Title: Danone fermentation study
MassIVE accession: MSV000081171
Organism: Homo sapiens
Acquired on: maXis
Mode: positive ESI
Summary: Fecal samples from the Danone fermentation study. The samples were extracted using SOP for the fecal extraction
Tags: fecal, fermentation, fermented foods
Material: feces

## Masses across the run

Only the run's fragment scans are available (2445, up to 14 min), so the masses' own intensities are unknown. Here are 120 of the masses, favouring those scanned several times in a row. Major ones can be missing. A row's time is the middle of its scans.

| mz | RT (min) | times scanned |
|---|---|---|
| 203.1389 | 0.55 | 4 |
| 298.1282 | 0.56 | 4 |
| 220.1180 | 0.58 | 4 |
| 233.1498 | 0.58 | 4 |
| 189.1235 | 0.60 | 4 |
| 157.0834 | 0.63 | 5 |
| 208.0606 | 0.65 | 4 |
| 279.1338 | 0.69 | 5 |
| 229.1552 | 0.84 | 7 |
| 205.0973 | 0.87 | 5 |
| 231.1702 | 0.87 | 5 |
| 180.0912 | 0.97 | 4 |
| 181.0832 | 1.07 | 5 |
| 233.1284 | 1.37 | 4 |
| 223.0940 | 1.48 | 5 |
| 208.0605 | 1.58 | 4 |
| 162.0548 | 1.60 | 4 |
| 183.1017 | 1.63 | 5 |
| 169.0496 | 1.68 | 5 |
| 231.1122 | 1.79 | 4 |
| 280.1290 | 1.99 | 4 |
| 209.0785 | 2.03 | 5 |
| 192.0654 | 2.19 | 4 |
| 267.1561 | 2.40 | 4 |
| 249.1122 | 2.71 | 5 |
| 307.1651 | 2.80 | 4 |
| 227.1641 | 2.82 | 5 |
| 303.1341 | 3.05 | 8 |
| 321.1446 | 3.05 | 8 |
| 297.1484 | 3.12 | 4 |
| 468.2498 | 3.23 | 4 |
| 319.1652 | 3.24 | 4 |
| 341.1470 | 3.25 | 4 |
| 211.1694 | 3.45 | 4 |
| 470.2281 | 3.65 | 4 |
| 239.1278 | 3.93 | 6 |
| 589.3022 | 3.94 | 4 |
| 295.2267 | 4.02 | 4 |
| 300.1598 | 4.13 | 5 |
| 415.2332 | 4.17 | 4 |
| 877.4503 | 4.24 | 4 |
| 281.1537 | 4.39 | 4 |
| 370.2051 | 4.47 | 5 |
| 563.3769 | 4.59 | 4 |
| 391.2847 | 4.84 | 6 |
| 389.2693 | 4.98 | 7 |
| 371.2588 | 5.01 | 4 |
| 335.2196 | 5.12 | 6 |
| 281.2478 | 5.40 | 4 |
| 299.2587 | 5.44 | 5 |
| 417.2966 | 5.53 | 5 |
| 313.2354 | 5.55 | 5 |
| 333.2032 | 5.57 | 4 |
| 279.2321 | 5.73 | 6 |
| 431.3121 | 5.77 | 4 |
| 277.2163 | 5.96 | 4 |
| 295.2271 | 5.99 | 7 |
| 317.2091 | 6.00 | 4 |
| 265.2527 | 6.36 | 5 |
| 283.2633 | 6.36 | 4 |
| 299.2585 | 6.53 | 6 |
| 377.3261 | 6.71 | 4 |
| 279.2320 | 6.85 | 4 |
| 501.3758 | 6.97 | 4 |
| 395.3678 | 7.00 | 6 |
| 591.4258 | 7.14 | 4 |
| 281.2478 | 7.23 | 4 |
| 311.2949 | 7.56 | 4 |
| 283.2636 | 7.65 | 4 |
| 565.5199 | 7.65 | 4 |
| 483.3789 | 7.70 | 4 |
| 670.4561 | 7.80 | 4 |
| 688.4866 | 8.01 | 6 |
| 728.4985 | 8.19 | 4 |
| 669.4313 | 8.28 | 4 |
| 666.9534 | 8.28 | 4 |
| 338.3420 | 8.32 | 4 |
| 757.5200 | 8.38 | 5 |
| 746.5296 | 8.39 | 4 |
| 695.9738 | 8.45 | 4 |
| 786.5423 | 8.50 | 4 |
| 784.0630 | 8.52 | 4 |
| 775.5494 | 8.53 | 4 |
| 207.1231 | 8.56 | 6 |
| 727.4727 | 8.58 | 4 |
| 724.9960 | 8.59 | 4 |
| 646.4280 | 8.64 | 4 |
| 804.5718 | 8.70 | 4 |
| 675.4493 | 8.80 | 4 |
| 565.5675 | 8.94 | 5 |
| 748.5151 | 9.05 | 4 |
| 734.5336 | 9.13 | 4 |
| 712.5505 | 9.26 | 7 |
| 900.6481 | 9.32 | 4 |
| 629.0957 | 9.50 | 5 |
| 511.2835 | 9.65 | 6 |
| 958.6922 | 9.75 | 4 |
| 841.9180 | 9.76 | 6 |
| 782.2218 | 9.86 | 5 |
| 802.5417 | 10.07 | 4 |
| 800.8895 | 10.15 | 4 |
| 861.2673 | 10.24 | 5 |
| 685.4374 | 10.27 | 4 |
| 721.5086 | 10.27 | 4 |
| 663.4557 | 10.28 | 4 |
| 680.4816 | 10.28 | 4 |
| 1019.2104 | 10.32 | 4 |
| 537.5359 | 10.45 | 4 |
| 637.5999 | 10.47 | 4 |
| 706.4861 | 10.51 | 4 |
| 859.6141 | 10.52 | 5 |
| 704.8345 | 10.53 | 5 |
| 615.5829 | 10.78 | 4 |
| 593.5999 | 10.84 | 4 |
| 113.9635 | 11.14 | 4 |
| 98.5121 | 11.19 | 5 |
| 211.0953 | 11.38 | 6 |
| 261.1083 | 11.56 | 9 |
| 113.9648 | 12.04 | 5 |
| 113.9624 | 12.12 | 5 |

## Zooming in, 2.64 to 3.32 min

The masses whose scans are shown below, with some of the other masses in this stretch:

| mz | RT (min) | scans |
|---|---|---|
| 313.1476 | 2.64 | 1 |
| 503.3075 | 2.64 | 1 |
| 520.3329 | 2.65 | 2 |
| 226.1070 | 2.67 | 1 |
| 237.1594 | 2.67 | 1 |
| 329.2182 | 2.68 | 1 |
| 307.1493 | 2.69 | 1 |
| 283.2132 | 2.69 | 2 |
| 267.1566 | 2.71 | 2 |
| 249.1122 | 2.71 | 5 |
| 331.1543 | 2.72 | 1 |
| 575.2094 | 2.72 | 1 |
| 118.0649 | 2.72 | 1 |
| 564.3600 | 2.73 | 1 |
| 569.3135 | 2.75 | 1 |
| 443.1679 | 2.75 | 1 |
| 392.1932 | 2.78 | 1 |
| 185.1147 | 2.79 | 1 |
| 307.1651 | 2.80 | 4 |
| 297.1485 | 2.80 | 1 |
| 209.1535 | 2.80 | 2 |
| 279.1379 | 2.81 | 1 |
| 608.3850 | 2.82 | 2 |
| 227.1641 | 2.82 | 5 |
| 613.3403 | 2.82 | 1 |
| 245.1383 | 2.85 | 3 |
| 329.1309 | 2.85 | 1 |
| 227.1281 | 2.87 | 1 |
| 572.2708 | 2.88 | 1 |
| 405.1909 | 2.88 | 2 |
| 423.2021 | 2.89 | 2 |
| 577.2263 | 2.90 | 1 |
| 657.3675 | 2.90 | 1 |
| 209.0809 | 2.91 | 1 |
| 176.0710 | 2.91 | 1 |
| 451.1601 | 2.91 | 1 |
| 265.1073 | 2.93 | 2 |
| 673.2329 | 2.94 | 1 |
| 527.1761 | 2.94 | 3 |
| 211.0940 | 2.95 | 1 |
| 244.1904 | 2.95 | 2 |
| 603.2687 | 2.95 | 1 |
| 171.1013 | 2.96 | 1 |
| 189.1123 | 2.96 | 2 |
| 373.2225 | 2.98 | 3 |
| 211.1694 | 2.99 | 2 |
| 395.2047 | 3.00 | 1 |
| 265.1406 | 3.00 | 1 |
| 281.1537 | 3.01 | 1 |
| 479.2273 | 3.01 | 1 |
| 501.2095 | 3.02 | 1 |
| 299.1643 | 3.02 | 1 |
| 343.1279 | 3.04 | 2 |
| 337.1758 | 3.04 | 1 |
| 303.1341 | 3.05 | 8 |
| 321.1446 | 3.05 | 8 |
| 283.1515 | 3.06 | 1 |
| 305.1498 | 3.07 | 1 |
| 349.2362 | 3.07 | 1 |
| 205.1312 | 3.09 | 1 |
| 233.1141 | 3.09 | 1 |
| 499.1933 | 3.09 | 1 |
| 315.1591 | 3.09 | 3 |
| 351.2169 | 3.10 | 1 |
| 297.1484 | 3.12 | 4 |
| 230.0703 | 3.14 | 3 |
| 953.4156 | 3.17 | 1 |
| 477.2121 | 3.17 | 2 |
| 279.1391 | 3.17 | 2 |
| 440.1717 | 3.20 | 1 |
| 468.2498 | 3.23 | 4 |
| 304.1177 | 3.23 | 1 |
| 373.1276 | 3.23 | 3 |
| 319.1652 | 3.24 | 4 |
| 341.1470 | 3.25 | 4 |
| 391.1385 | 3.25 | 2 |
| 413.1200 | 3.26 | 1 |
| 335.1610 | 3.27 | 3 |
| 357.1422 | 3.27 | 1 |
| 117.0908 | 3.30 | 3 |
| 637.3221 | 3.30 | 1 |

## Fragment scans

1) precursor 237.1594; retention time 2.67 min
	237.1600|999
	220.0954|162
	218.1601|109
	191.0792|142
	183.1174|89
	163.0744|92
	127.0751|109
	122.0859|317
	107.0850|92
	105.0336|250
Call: Low-mass fragments fit 107.0850 C8H11+. Formula: undetermined. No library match.

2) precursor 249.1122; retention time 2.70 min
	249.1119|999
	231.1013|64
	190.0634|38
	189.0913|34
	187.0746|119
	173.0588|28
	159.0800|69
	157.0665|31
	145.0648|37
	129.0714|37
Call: Ion formula C14H17O4+; adduct and structure open.
Peak assignments: m/z 145.0648 C10H9O+; m/z 159.0800 C11H11O+; m/z 173.0588 C11H9O2+; m/z 187.0746 C12H11O2+; m/z 189.0913 C12H13O2+; m/z 190.0634 C11H10O3+•; m/z 231.1013 C14H15O3+; m/z 249.1119 precursor

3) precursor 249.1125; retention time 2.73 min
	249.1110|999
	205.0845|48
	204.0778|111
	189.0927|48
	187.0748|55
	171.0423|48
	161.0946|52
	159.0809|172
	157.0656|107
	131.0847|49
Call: Ion formula C14H17O4+; adduct and structure open.
Peak assignments: m/z 131.0847 C10H11+; m/z 157.0656 C11H9O+; m/z 159.0809 C11H11O+; m/z 187.0748 C12H11O2+; m/z 204.0778 C12H12O3+•; m/z 249.1110 precursor

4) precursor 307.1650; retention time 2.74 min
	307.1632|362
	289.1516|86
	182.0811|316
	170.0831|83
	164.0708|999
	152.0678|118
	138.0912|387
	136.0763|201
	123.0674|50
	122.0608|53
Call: Ion formula C16H23N2O4+; adduct and structure open.
Peak assignments: m/z 122.0608 C7H8NO+; m/z 136.0763 C8H10NO+; m/z 138.0912 C8H12NO+; m/z 164.0708 C9H10NO2+; m/z 182.0811 C9H12NO3+; m/z 307.1632 precursor

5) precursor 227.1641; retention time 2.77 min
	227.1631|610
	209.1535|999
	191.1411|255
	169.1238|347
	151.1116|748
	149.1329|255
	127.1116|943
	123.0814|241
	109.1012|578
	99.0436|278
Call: Ion formula C13H23O3+; adduct and structure open.
Peak assignments: m/z 99.0436 C5H7O2+; m/z 109.1012 C8H13+; m/z 123.0814 C8H11O+; m/z 127.1116 C8H15O+; m/z 149.1329 C11H17+; m/z 151.1116 C10H15O+; m/z 209.1535 C13H21O2+; m/z 227.1631 precursor

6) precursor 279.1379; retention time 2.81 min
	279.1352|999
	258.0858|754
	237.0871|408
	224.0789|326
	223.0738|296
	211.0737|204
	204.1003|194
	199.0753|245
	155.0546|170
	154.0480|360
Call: Formula: undetermined. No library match.

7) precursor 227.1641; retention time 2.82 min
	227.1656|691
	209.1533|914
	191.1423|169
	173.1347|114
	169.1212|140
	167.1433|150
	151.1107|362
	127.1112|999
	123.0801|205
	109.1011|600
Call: Ion formula C13H23O3+; adduct and structure open.
Peak assignments: m/z 109.1011 C8H13+; m/z 123.0801 C8H11O+; m/z 127.1112 C8H15O+; m/z 167.1433 C11H19O+; m/z 191.1423 C13H19O+; m/z 209.1533 C13H21O2+; m/z 227.1656 precursor

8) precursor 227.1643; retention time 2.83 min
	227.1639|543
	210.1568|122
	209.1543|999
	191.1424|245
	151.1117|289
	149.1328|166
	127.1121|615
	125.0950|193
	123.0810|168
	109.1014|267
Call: Likely formula C13H22O3 ([M+H]+, ion C13H23O3+).
Peak assignments: m/z 109.1014 C8H13+; m/z 123.0810 C8H11O+; m/z 127.1121 C8H15O+; m/z 149.1328 C11H17+; m/z 151.1117 C10H15O+; m/z 191.1424 C13H19O+; m/z 209.1543 C13H21O2+; m/z 227.1639 precursor
Structure candidates for C13H22O3 [M+H]+, most likely first: 6,6-dimethyl-2,5,10-undecanetrione, CC(=O)CCCC(C)(C)C(=O)CCC(C)=O (19%); something else (81%)

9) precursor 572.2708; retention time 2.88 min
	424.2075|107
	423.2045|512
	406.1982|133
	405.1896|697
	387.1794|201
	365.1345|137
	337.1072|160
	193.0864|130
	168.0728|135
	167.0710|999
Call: Ion formula C27H42NO12+; adduct and structure open.
Peak assignments: m/z 167.0710 C9H11O3+; m/z 193.0864 C11H13O3+; m/z 405.1896 C22H29O7+; m/z 406.1982 C22H30O7+•; m/z 423.2045 C25H29NO5+•

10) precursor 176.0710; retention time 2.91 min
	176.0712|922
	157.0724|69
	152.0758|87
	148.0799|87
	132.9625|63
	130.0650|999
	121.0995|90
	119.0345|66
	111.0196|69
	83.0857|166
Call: Likely formula C10H9NO2 ([M+H]+, ion C10H10NO2+).
Peak assignments: m/z 130.0650 C9H8N+; m/z 176.0712 precursor
Structure candidates for C10H9NO2 [M+H]+, most likely first: Indole-3-acetic acid, O=C(O)Cc1c[nH]c2ccccc12 (19%); something else (81%)

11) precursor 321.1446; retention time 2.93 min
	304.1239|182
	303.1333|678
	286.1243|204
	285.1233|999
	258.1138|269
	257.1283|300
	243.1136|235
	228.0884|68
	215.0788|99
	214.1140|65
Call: Likely formula C16H20N2O5 ([M+H]+, ion C16H21N2O5+).
Peak assignments: m/z 243.1136 C14H15N2O2+; m/z 257.1283 C15H17N2O2+; m/z 258.1138 C15H16NO3+; m/z 285.1233 C16H17N2O3+; m/z 303.1333 C16H19N2O4+

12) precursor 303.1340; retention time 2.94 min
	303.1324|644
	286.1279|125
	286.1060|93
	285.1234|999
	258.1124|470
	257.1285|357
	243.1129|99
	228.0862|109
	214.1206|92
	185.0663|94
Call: Comes out with scan 11, and together they fit one molecule, C16H20N2O5, as [M+H]+ there and [M+H-H2O]+ here. The ion is then C16H19N2O4+.
Peak assignments: m/z 243.1129 C14H15N2O2+; m/z 257.1285 C15H17N2O2+; m/z 258.1124 C15H16NO3+; m/z 285.1234 C16H17N2O3+; m/z 286.1060 C16H16NO4+; m/z 303.1324 precursor

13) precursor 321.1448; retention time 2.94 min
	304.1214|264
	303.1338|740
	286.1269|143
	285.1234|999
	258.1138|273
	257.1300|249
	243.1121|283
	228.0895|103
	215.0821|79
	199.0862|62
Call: Likely formula C16H20N2O5 ([M+H]+, ion C16H21N2O5+).
Peak assignments: m/z 199.0862 C12H11N2O+; m/z 215.0821 C12H11N2O2+; m/z 228.0895 C13H12N2O2+•; m/z 243.1121 C14H15N2O2+; m/z 258.1138 C15H16NO3+; m/z 285.1234 C16H17N2O3+; m/z 303.1338 C16H19N2O4+

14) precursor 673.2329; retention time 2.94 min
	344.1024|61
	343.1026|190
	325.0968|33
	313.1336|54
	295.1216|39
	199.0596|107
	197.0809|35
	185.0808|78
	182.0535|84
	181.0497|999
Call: Ion formula C30H41O17+; adduct and structure open.
Peak assignments: m/z 181.0497 C9H9O4+; m/z 185.0808 C9H13O4+; m/z 199.0596 C9H11O5+; m/z 343.1026 C15H19O9+

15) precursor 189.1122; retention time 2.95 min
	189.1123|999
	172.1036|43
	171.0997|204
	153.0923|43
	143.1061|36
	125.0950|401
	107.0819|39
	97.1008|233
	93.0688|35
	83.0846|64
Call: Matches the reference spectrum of Azelaic acid. Formula C9H16O4, ion [M+H]+, structure O=C(O)CCCCCCCC(=O)O. Lipid shorthand: FA 9:1;O2. A positional isomer or stereoisomer could give the same spectrum.
Peak assignments: m/z 83.0846 C6H11+; m/z 97.1008 C7H13+; m/z 143.1061 C8H15O2+; m/z 189.1123 precursor

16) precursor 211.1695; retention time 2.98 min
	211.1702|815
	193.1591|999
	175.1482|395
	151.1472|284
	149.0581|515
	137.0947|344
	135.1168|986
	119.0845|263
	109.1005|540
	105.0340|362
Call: Ion formula C13H23O2+; adduct and structure open. May be an in-source fragment.
Peak assignments: m/z 109.1005 C8H13+; m/z 135.1168 C10H15+; m/z 175.1482 C13H19+; m/z 193.1591 C13H21O+; m/z 211.1702 precursor

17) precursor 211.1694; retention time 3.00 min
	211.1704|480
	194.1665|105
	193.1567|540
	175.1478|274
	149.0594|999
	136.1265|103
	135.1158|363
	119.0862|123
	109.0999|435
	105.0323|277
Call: Ion formula C13H23O2+; adduct and structure open. May be an in-source fragment.

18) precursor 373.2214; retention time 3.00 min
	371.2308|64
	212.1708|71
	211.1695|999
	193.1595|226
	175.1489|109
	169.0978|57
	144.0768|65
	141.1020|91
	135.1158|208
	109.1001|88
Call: Likely formula C19H32O7 ([M+H]+, ion C19H33O7+). This scan alone may not settle the call.
Peak assignments: m/z 175.1489 C13H19+; m/z 193.1595 C13H21O+; m/z 211.1695 C13H23O2+

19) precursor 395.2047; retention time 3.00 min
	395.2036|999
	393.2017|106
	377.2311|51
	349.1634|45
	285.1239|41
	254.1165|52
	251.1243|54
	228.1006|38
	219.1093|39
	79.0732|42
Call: Appears at about the same time as scan 18, and the two masses fit one molecule, C19H32O7, as [M+H]+ there and [M+Na]+ here. So this ion is probably C19H32NaO7+.

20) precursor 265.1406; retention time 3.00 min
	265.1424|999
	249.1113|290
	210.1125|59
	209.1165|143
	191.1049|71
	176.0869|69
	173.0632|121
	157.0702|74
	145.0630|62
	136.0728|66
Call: Best ion formula, uncertain: C13H22NaO4+. This scan alone may not settle the call.

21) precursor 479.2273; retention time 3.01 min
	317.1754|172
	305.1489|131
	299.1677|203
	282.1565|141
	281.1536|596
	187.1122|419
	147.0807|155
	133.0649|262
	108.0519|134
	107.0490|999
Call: Tentatively OCC1OC(OC(CCc2ccc(O)cc2)CC(O)CCc2ccc(O)cc2)C(O)C(O)C1O or a related isomer (C25H34O9, [M+H]+).
Peak assignments: m/z 107.0490 C7H7O+; m/z 133.0649 C9H9O+; m/z 147.0807 C10H11O+; m/z 187.1122 C13H15O+; m/z 281.1536 C19H21O2+; m/z 317.1754 C19H25O4+
Structure candidates for C25H34O9 [M+H]+, most likely first: OCC1OC(OC(CCc2ccc(O)cc2)CC(O)CCc2ccc(O)cc2)C(O)C(O)C1O (32%); OCC1OC(OC(CCc2ccc(O)cc2)C(O)CCCc2ccc(O)cc2)C(O)C(O)C1O (4%); something else (64%)

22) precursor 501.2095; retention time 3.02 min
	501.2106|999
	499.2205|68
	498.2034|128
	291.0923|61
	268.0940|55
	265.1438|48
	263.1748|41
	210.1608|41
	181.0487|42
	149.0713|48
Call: Comes out with scan 21, and the two masses fit one molecule, C25H34O9, as [M+H]+ there and [M+Na]+ here. So this ion is probably C25H34NaO9+.

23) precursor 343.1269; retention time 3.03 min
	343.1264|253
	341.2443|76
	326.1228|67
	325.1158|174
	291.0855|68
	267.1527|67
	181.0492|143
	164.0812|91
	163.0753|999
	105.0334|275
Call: Appears at about the same time as scan 11, and together they fit one molecule, C16H20N2O5, as [M+H]+ there and [M+Na]+ here. Without that clue: Likely formula C18H18N2O5 ([M+H]+, ion C18H19N2O5+). This scan alone may not settle the call.
Peak assignments: m/z 105.0334 C7H5O+; m/z 163.0753 C10H11O2+; m/z 181.0492 C9H9O4+; m/z 343.1264 precursor

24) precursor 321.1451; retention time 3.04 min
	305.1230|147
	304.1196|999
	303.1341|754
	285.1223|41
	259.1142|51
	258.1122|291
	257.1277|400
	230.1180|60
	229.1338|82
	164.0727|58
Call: Ion formula C16H21N2O5+; adduct and structure open.
Peak assignments: m/z 229.1338 C14H17N2O+; m/z 230.1180 C14H16NO2+; m/z 257.1277 C15H17N2O2+; m/z 258.1122 C15H16NO3+; m/z 285.1223 C16H17N2O3+; m/z 303.1341 C16H19N2O4+; m/z 304.1196 C16H18NO5+

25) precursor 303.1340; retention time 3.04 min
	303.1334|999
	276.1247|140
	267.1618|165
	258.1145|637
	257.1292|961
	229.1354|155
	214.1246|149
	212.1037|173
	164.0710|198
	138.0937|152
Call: Elutes with scan 11, and the two masses fit one molecule, C16H20N2O5, as [M+H]+ there and [M+H-H2O]+ here. So this ion is probably C16H19N2O4+.

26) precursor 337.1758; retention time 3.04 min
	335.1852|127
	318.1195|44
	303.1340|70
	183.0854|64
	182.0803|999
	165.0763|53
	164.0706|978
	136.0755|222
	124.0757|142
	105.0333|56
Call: Best ion formula, uncertain: C17H25N2O5+. Another ion of the same compound would help confirm this.
Peak assignments: m/z 105.0333 C7H5O+; m/z 124.0757 C7H10NO+; m/z 136.0755 C8H10NO+; m/z 164.0706 C9H10NO2+; m/z 182.0803 C9H12NO3+; m/z 303.1340 C16H19N2O4+

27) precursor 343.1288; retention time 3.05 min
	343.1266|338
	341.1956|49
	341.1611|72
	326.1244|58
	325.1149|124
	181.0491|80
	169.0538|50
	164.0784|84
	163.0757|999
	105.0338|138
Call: Appears at about the same time as scan 11, and the two masses fit one molecule, C16H20N2O5, as [M+H]+ there and [M+Na]+ here. From this scan alone: Likely formula C18H18N2O5 ([M+H]+, ion C18H19N2O5+).
Peak assignments: m/z 105.0338 C7H5O+; m/z 163.0757 C10H11O2+; m/z 181.0491 C9H9O4+; m/z 343.1266 precursor

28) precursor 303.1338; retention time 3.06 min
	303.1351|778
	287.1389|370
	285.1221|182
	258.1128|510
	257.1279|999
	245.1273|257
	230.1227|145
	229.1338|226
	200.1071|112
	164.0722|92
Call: Elutes with scan 11, and the two masses fit one molecule, C16H20N2O5, as [M+H]+ there and [M+H-H2O]+ here. So this ion is probably C16H19N2O4+.
Peak assignments: m/z 200.1071 C13H14NO+; m/z 229.1338 C14H17N2O+; m/z 245.1273 C14H17N2O2+; m/z 257.1279 C15H17N2O2+; m/z 258.1128 C15H16NO3+; m/z 285.1221 C16H17N2O3+; m/z 303.1351 precursor

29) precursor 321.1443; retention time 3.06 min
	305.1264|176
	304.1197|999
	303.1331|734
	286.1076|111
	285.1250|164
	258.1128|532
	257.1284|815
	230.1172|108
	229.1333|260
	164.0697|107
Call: Ion formula C16H21N2O5+; adduct and structure open.
Peak assignments: m/z 164.0697 C9H10NO2+; m/z 229.1333 C14H17N2O+; m/z 230.1172 C14H16NO2+; m/z 257.1284 C15H17N2O2+; m/z 258.1128 C15H16NO3+; m/z 286.1076 C16H16NO4+; m/z 303.1331 C16H19N2O4+; m/z 305.1264 C16H19NO5+•

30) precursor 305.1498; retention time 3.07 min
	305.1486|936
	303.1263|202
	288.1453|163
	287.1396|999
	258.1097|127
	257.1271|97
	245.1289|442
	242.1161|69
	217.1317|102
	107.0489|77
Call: Likely formula C16H20N2O4 ([M+H]+, ion C16H21N2O4+).
Peak assignments: m/z 107.0489 C7H7O+; m/z 245.1289 C14H17N2O2+; m/z 287.1396 C16H19N2O3+; m/z 305.1486 precursor
Structure candidates for C16H20N2O4 [M+H]+, most likely first: CCC1C(=O)NC(C=C2NC(=O)C(CCC(=O)O)=C2C)=C1C (6%); CCC1=C(C=C2NC(=O)C(CCC(=O)O)=C2C)NC(=O)C1C (4%); something else (90%)

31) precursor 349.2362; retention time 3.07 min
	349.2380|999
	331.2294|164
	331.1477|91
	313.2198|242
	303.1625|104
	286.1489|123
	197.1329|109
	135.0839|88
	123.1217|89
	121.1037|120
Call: Formula: undetermined. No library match.

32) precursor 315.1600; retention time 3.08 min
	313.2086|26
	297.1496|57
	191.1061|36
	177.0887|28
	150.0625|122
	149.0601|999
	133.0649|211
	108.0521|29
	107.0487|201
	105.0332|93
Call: Likely Platyphyllonol, O=C(CCc1ccc(O)cc1)CC(O)CCc1ccc(O)cc1 or a close isomer (C19H22O4, [M+H]+).
Peak assignments: m/z 105.0332 C7H5O+; m/z 107.0487 C7H7O+; m/z 133.0649 C9H9O+; m/z 149.0601 C9H9O2+; m/z 297.1496 C19H21O3+
Structure candidates for C19H22O4 [M+H]+, most likely first: Platyphyllonol, O=C(CCc1ccc(O)cc1)CC(O)CCc1ccc(O)cc1 (35%); something else (65%)

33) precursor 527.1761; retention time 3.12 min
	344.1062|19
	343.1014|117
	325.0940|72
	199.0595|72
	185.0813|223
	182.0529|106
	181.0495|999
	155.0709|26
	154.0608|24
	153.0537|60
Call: Tentatively COc1cc(C(=O)OCC2OC(Oc3cc(OC)c(OC)c(OC)c3)C(O)C(O)C2O)cc(OC)c1O or a related isomer (C24H30O13, [M+H]+).
Peak assignments: m/z 153.0537 C8H9O3+; m/z 181.0495 C9H9O4+; m/z 185.0813 C9H13O4+; m/z 199.0595 C9H11O5+; m/z 343.1014 C15H19O9+
Structure candidates for C24H30O13 [M+H]+, most likely first: COc1cc(C(=O)OCC2OC(Oc3cc(OC)c(OC)c(OC)c3)C(O)C(O)C2O)cc(OC)c1O (12%); COc1cc(OC)c(OC2OC(COC(=O)c3cc(OC)c(O)c(OC)c3)C(O)C(O)C2O)c(OC)c1 (in silico) (4%); something else (84%)

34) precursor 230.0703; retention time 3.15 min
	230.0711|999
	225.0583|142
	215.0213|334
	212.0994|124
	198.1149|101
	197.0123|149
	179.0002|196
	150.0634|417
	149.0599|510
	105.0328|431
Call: Formula: undetermined. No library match.

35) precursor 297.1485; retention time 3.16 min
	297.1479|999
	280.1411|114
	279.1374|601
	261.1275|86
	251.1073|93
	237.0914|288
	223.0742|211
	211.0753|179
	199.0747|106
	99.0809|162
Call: Appears at about the same time as scan 32, and together they fit one molecule, C19H22O4, as [M+H]+ there and [M+H-H2O]+ here. That would make the ion C19H21O3+.
Peak assignments: m/z 99.0809 C6H11O+; m/z 199.0747 C13H11O2+; m/z 211.0753 C14H11O2+; m/z 237.0914 C16H13O2+; m/z 251.1073 C17H15O2+; m/z 261.1275 C19H17O+; m/z 279.1374 C19H19O2+; m/z 297.1479 precursor

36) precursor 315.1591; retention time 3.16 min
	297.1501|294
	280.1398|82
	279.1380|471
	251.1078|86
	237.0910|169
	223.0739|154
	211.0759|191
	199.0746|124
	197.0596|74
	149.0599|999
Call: Ion formula C19H23O4+; adduct and structure open.
Peak assignments: m/z 149.0599 C9H9O2+; m/z 197.0596 C13H9O2+; m/z 199.0746 C13H11O2+; m/z 211.0759 C14H11O2+; m/z 237.0910 C16H13O2+; m/z 251.1078 C17H15O2+; m/z 279.1380 C19H19O2+; m/z 297.1501 C19H21O3+

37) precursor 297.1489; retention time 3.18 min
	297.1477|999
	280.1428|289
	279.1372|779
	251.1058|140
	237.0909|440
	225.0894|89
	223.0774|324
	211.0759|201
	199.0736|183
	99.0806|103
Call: Elutes with scan 32, and together they fit one molecule, C19H22O4, as [M+H]+ there and [M+H-H2O]+ here. That would make the ion C19H21O3+.
Peak assignments: m/z 99.0806 C6H11O+; m/z 211.0759 C14H11O2+; m/z 237.0909 C16H13O2+; m/z 251.1058 C17H15O2+; m/z 279.1372 C19H19O2+; m/z 297.1477 precursor

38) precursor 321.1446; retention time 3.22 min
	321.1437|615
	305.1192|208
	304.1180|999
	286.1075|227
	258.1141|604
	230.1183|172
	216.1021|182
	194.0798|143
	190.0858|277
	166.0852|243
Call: Ion formula C16H21N2O5+; adduct and structure open.
Peak assignments: m/z 190.0858 C11H12NO2+; m/z 216.1021 C13H14NO2+; m/z 230.1183 C14H16NO2+; m/z 286.1075 C16H16NO4+; m/z 304.1180 C16H18NO5+; m/z 321.1437 precursor

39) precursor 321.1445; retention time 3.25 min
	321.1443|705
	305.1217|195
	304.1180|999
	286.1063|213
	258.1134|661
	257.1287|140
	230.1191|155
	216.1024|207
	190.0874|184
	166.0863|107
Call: Ion formula C16H21N2O5+; adduct and structure open.
Peak assignments: m/z 166.0863 C9H12NO2+; m/z 216.1024 C13H14NO2+; m/z 257.1287 C15H17N2O2+; m/z 258.1134 C15H16NO3+; m/z 286.1063 C16H16NO4+; m/z 304.1180 C16H18NO5+; m/z 321.1443 precursor

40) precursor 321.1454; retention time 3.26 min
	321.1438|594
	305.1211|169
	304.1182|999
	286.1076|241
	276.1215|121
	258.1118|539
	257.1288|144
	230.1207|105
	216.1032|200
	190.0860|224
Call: Ion formula C16H21N2O5+; adduct and structure open.
Peak assignments: m/z 190.0860 C11H12NO2+; m/z 257.1288 C15H17N2O2+; m/z 258.1118 C15H16NO3+; m/z 286.1076 C16H16NO4+; m/z 304.1182 C16H18NO5+; m/z 321.1438 precursor

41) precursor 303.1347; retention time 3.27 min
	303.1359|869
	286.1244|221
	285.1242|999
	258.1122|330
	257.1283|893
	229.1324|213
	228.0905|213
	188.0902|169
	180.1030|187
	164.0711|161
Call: This mass peaks at the same time as that of scan 11, and the two masses fit one molecule, C16H20N2O5, as [M+H]+ there and [M+H-H2O]+ here. The ion is then C16H19N2O4+.
Peak assignments: m/z 164.0711 C9H10NO2+; m/z 228.0905 C13H12N2O2+•; m/z 229.1324 C14H17N2O+; m/z 257.1283 C15H17N2O2+; m/z 258.1122 C15H16NO3+; m/z 285.1242 C16H17N2O3+; m/z 303.1359 precursor

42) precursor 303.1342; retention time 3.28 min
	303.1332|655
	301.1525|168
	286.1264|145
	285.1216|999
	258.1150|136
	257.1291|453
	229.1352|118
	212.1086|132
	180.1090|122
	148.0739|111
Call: This mass peaks at the same time as that of scan 11, and the two masses fit one molecule, C16H20N2O5, as [M+H]+ there and [M+H-H2O]+ here. So this ion is probably C16H19N2O4+.

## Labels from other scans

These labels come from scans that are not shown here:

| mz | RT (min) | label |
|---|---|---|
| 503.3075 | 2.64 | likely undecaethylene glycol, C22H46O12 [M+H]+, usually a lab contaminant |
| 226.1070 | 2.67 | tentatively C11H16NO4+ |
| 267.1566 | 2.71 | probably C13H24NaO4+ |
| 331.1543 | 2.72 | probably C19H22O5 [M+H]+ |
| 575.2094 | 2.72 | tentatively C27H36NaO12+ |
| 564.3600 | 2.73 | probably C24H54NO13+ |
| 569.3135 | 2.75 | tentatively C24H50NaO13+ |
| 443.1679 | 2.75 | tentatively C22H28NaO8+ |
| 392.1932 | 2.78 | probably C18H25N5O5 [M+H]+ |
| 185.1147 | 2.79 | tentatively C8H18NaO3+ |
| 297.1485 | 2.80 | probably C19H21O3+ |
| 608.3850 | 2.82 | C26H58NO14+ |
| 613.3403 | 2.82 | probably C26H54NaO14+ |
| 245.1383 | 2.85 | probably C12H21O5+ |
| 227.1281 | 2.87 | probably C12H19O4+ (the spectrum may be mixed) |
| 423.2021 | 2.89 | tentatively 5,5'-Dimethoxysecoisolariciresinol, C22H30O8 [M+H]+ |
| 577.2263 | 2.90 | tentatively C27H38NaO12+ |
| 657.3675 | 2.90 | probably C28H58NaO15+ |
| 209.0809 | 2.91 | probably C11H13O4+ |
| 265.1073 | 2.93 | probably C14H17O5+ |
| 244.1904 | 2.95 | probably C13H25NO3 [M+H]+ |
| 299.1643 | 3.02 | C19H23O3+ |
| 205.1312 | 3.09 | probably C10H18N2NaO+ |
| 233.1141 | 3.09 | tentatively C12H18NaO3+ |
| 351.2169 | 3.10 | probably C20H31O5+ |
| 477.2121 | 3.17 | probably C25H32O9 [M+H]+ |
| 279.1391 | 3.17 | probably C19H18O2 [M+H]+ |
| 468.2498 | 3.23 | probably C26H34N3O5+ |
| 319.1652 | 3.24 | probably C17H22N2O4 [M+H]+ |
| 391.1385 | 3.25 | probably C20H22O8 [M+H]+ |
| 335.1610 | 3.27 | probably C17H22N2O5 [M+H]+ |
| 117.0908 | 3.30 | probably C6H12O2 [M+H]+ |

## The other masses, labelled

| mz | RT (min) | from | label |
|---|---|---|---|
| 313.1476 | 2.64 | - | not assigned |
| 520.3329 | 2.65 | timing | probably [M+NH4]+ of the molecule that gives 503.3075 (likely undecaethylene glycol), usually a lab contaminant |
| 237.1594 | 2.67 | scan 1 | not assigned |
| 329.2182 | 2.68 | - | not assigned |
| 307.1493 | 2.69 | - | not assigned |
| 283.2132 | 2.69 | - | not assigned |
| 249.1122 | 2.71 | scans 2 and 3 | C14H17O4+ |
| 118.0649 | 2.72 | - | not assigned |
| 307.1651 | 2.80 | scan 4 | C16H23N2O4+ |
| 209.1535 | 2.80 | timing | probably [M+H-H2O]+ of the molecule that gives 227.1641 (C13H22O3) |
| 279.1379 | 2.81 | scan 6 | not assigned |
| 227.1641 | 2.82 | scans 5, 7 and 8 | probably C13H22O3 [M+H]+ |
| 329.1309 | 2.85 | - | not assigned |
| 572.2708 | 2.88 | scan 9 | C27H42NO12+ |
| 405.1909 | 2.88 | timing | probably [M+H-H2O]+ of the molecule that gives 423.2021 (tentatively 5,5'-Dimethoxysecoisolariciresinol) |
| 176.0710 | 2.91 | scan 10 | probably C10H9NO2 [M+H]+ |
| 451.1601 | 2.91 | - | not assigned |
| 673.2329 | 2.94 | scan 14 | C30H41O17+ |
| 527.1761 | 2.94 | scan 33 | tentatively COc1cc(C(=O)OCC2OC(Oc3cc(OC)c(OC)c(OC)c3)C(O)C(O)C2O)cc(OC)c1O or an isomer, C24H30O13 [M+H]+ |
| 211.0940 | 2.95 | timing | probably [M+Na]+ of the molecule that gives 189.1123 (putatively Azelaic acid) |
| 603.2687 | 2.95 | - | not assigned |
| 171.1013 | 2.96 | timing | probably [M+H-H2O]+ of the molecule that gives 189.1123 (putatively Azelaic acid) |
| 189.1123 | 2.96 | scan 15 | putatively Azelaic acid, C9H16O4 [M+H]+ |
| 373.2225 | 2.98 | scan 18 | probably C19H32O7 [M+H]+ |
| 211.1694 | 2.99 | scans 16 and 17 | C13H23O2+ |
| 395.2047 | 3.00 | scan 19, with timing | probably [M+Na]+ of the molecule that gives 373.2225 (C19H32O7) |
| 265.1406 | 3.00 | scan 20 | tentatively C13H22NaO4+ |
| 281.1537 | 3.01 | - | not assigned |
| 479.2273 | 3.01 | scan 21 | tentatively OCC1OC(OC(CCc2ccc(O)cc2)CC(O)CCc2ccc(O)cc2)C(O)C(O)C1O or an isomer, C25H34O9 [M+H]+ |
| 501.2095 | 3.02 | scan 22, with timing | probably [M+Na]+ of the molecule that gives 479.2273 (C25H34O9) |
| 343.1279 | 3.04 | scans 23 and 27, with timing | probably C18H18N2O5 [M+H]+, though it may just be [M+Na]+ of the molecule that gives 321.1446 (C16H20N2O5) |
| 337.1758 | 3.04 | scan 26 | tentatively C17H25N2O5+ |
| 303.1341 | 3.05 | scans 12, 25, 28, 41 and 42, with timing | probably [M+H-H2O]+ of the molecule that gives 321.1446 (C16H20N2O5) |
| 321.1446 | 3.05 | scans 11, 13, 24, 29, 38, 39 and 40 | probably C16H20N2O5 [M+H]+ |
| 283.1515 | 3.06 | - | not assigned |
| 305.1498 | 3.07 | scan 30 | probably C16H20N2O4 [M+H]+ |
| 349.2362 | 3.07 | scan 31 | not assigned |
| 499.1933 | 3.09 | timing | probably [M+Na]+ of the molecule that gives 477.2121 (C25H32O9) |
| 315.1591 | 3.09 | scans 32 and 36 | likely Platyphyllonol or an isomer, C19H22O4 [M+H]+ |
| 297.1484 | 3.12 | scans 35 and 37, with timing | probably [M+H-H2O]+ of the molecule that gives 315.1591 (likely Platyphyllonol or an isomer) |
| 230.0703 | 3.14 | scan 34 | not assigned |
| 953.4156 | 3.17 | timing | probably [2M+H]+ of the molecule that gives 477.2121 (C25H32O9) |
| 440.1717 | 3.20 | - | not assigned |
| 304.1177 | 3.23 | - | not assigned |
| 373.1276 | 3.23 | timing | probably [M+H-H2O]+ of the molecule that gives 391.1385 (C20H22O8) |
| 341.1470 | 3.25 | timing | probably [M+Na]+ of the molecule that gives 319.1652 (C17H22N2O4) |
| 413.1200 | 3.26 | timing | probably [M+Na]+ of the molecule that gives 391.1385 (C20H22O8) |
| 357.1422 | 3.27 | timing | probably [M+Na]+ of the molecule that gives 335.1610 (C17H22N2O5) |
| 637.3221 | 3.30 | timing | probably [2M+H]+ of the molecule that gives 319.1652 (C17H22N2O4) |

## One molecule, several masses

- At 2.64 min, 2 masses probably come from one molecule, likely undecaethylene glycol (C22H46O12), usually a lab contaminant: 503.3075 [M+H]+ and 520.3329 [M+NH4]+.
- At 2.82 min, 2 masses probably come from one molecule, C13H22O3: 227.1641 [M+H]+ and 209.1535 [M+H-H2O]+.
- At 2.89 min, 2 masses probably come from one molecule, tentatively 5,5'-Dimethoxysecoisolariciresinol (C22H30O8): 423.2021 [M+H]+ and 405.1909 [M+H-H2O]+.
- At 2.96 min, 3 masses probably come from one molecule, putatively Azelaic acid (C9H16O4): 189.1123 [M+H]+, 211.0940 [M+Na]+ and 171.1013 [M+H-H2O]+.
- At 2.98 min, 2 masses probably come from one molecule, C19H32O7: 373.2225 [M+H]+ and 395.2047 [M+Na]+.
- At 3.01 min, 2 masses probably come from one molecule, tentatively OCC1OC(OC(CCc2ccc(O)cc2)CC(O)CCc2ccc(O)cc2)C(O)C(O)C1O or an isomer (C25H34O9): 479.2273 [M+H]+ and 501.2095 [M+Na]+.
- At 3.05 min, 2 masses probably come from one molecule, C16H20N2O5: 321.1446 [M+H]+ and 303.1341 [M+H-H2O]+.
- At 3.09 min, 2 masses probably come from one molecule, likely Platyphyllonol or an isomer (C19H22O4): 315.1591 [M+H]+ and 297.1484 [M+H-H2O]+.
- At 3.17 min, 3 masses probably come from one molecule, C25H32O9: 477.2121 [M+H]+, 499.1933 [M+Na]+ and 953.4156 [2M+H]+.
- At 3.24 min, 3 masses probably come from one molecule, C17H22N2O4: 319.1652 [M+H]+, 341.1470 [M+Na]+ and 637.3221 [2M+H]+.
- At 3.25 min, 3 masses probably come from one molecule, C20H22O8: 391.1385 [M+H]+, 413.1200 [M+Na]+ and 373.1276 [M+H-H2O]+.
- At 3.27 min, 2 masses probably come from one molecule, C17H22N2O5: 335.1610 [M+H]+ and 357.1422 [M+Na]+.